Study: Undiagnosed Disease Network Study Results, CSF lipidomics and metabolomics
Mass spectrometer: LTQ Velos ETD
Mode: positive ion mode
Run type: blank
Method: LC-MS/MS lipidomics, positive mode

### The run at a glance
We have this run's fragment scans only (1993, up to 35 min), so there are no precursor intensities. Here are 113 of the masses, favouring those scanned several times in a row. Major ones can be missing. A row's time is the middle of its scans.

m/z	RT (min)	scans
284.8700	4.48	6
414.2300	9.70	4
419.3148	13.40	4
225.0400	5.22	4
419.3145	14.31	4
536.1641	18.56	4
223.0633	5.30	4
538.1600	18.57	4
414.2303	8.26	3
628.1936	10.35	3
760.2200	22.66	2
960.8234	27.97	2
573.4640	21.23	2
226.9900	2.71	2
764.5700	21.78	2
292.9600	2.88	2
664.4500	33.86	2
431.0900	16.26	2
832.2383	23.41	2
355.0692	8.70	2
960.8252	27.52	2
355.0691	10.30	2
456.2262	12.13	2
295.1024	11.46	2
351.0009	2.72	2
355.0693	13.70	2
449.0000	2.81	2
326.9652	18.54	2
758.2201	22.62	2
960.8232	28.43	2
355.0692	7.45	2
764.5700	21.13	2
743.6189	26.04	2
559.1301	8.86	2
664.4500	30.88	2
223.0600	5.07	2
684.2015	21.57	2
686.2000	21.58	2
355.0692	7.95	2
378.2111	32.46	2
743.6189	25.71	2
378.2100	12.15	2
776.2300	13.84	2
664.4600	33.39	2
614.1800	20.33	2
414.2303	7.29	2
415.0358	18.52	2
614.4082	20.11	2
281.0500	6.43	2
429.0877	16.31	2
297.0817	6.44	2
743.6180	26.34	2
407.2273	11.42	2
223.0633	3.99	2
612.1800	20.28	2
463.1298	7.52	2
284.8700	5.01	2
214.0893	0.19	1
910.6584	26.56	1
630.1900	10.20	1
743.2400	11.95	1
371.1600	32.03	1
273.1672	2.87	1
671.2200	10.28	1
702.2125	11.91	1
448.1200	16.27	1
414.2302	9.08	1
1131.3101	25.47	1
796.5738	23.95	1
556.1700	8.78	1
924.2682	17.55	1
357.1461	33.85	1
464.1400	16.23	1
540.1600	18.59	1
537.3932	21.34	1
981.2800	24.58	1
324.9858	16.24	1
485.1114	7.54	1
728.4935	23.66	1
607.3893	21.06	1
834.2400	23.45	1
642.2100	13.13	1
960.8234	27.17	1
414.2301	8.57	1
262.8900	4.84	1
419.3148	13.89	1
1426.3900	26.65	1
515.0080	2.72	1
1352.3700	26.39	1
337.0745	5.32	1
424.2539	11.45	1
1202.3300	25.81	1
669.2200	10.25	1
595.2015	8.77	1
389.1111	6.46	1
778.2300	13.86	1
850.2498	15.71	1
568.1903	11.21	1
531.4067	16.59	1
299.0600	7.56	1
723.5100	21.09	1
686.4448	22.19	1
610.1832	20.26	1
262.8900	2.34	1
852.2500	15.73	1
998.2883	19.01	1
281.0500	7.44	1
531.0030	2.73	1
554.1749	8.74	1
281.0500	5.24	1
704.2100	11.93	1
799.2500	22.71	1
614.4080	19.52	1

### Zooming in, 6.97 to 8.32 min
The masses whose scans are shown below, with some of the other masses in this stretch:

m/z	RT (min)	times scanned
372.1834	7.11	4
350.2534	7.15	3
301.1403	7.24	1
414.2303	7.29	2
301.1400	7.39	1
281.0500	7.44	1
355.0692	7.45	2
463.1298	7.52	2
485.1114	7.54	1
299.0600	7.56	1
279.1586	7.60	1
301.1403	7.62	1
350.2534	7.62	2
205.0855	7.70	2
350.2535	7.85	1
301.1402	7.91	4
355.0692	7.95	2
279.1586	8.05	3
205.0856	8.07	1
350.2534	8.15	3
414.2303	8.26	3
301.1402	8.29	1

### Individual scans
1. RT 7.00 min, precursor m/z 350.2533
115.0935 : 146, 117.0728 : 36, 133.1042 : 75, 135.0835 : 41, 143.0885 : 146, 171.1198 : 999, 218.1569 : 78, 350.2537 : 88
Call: Formula candidates: C21H36NOS+, score 0.45. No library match.

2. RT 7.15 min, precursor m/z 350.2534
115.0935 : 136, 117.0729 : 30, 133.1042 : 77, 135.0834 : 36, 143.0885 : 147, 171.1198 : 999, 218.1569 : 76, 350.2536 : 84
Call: Formula candidates: C21H36NOS+, score 0.46. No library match.

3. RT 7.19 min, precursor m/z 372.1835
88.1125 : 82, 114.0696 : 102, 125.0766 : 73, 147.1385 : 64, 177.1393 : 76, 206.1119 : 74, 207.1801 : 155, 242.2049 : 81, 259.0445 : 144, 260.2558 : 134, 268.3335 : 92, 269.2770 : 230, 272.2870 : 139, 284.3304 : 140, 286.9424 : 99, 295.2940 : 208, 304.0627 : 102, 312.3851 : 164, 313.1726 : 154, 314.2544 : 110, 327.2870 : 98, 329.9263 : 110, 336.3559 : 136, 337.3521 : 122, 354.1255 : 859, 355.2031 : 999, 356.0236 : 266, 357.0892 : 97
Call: Fragments with one fitting formula: 147.1385 C8H19O2+, 88.1125 C5H14N+. No confident formula. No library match.

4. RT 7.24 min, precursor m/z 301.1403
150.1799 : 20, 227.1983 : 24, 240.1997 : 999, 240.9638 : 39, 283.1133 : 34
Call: The ion is C16H22NaO4+. Another ion of the same compound would help confirm this.

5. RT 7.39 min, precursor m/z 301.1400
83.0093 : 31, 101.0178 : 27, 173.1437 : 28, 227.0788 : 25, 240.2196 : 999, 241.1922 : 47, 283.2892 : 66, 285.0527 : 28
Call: The ion is C16H22NaO4+. Another ion of the same compound would help confirm this.

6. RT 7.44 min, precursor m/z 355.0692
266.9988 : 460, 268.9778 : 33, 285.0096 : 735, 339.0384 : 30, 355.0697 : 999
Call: Reads as siloxane background ion. Confidence 0.95.

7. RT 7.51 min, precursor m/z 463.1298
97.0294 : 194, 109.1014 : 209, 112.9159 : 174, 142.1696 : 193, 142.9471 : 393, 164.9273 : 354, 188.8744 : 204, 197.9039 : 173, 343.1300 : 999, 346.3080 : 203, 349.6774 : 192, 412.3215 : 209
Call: Fragments with one fitting formula: 109.1014 C8H13+, 97.0294 C5H5O2+. No confident formula. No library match.

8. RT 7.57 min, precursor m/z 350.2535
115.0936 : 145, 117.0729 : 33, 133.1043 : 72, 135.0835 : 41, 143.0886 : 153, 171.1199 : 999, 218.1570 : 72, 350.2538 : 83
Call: Formula candidates: C21H36NOS+, score 0.41. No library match.

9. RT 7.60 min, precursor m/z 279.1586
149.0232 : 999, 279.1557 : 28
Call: Likely formula C16H22O4 ([M+H]+, ion C16H23O4+). Confidence 0.84. Class: Benzene and substituted derivatives.
Peak formulas, by exact mass: 149.0232: C8H5O3+
Ranked candidates for C16H22O4 [M+H]+: 0.26 Dibutyl phthalate, CCCCOC(=O)c1ccccc1C(=O)OCCCC; 0.05 Diisobutyl phthalate, CC(C)COC(=O)c1ccccc1C(=O)OCC(C)C; 0.05 Octyl hydrogen phthalate, CCCCCCCCOC(=O)c1ccccc1C(=O)O; 0.64 something else

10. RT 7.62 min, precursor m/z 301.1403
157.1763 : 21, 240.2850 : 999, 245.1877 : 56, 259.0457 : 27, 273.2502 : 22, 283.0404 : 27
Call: Tentative composition C16H22NaO4+. This scan alone may not settle the call.

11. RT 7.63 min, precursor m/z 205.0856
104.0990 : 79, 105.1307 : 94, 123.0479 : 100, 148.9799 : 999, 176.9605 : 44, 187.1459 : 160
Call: Tentative composition C12H13O3+. This scan alone may not settle the call. Some main peaks are unassigned, so the spectrum may be mixed.

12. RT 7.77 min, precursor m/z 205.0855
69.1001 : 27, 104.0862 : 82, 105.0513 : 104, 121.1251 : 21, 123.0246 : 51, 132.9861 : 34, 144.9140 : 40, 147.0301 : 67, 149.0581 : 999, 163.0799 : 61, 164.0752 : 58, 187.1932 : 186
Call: Tentative composition C12H13O3+. This scan alone may not settle the call. Some main peaks are unassigned, so the spectrum may be mixed.

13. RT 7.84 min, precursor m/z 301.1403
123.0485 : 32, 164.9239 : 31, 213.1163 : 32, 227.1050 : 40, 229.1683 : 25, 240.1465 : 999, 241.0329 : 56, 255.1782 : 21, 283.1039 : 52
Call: Tentative composition C16H22NaO4+. This scan alone may not settle the call.

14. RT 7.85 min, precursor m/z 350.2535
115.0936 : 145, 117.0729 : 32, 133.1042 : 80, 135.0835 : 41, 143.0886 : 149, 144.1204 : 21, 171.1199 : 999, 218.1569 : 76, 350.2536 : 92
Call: Formula candidates: C21H36NOS+, score 0.45. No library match.

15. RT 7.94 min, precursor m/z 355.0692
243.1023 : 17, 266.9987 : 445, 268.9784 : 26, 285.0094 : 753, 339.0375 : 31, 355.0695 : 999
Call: Reads as siloxane background ion. Confidence 0.95.

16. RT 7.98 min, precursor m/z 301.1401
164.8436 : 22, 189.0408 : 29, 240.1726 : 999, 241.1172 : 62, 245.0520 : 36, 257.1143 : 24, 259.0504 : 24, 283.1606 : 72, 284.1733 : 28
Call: The ion is C16H22NaO4+. Another ion of the same compound would help confirm this.

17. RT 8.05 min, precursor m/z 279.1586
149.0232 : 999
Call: Likely formula C16H22O4 ([M+H]+, ion C16H23O4+). Confidence 0.81. Class: Benzene and substituted derivatives.
Peak formulas, by exact mass: 149.0232: C8H5O3+
Ranked candidates for C16H22O4 [M+H]+: 0.26 Dibutyl phthalate, CCCCOC(=O)c1ccccc1C(=O)OCCCC; 0.07 Diisobutyl phthalate, CC(C)COC(=O)c1ccccc1C(=O)OCC(C)C; 0.05 Octyl hydrogen phthalate, CCCCCCCCOC(=O)c1ccccc1C(=O)O; 0.62 something else

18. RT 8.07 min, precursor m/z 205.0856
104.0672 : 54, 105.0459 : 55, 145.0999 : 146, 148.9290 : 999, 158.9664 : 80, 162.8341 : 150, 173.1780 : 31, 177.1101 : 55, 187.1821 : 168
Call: Tentative composition C12H13O3+. This scan alone may not settle the call. Some main peaks are unassigned, so the spectrum may be mixed.

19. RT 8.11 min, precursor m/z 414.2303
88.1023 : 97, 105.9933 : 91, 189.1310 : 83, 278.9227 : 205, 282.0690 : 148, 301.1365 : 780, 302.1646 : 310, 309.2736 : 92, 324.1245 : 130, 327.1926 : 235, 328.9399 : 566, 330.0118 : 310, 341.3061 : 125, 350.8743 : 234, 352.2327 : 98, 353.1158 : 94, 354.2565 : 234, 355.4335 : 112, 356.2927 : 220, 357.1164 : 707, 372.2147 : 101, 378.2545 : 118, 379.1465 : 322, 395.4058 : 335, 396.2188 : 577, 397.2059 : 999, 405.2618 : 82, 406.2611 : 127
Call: Neutral losses: NH3 to 397.2059, H2O to 396.2188, HCl to 378.2545. No confident formula. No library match.

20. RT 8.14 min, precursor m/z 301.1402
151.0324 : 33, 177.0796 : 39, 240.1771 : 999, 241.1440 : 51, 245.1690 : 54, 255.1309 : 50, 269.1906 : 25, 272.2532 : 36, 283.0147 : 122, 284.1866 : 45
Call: Tentative composition C16H22NaO4+. Another ion of the same compound would help confirm this.

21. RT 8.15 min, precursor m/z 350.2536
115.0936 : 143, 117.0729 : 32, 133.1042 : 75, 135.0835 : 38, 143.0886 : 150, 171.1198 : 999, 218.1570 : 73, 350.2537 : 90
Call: Formula candidates: C21H36NOS+, score 0.36. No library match.

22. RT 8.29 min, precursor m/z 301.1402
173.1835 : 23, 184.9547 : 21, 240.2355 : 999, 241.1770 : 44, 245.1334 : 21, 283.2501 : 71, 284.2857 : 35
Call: The ion is C16H22NaO4+. Another ion of the same compound would help confirm this.

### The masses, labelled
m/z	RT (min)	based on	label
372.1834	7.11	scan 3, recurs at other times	no label (perhaps background, or a peak's tail)
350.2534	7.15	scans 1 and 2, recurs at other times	no label (perhaps background, or a peak's tail)
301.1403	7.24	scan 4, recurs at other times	probably C16H22NaO4+ (perhaps background, or a peak's tail)
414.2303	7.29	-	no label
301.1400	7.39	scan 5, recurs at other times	probably C16H22NaO4+ (perhaps background, or a peak's tail)
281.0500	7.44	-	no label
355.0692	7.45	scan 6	probably a siloxane background ion
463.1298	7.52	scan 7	no label
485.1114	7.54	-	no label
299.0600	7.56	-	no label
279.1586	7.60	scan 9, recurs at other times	probably C16H22O4 [M+H]+ (perhaps background, or a peak's tail)
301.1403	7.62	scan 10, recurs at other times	tentatively C16H22NaO4+ (perhaps background, or a peak's tail)
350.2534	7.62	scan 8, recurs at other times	no label (perhaps background, or a peak's tail)
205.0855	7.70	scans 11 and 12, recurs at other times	tentatively C12H13O3+ (the spectrum may be mixed) (perhaps background, or a peak's tail)
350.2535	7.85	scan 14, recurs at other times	no label (perhaps background, or a peak's tail)
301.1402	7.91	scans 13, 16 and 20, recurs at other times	tentatively C16H22NaO4+ (perhaps background, or a peak's tail)
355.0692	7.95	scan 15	probably a siloxane background ion
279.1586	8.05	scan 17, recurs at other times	probably C16H22O4 [M+H]+ (perhaps background, or a peak's tail)
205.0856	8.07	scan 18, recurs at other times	tentatively C12H13O3+ (the spectrum may be mixed) (perhaps background, or a peak's tail)
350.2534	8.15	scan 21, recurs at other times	no label (perhaps background, or a peak's tail)
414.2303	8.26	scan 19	no label
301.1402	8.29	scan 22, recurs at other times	probably C16H22NaO4+ (perhaps background, or a peak's tail)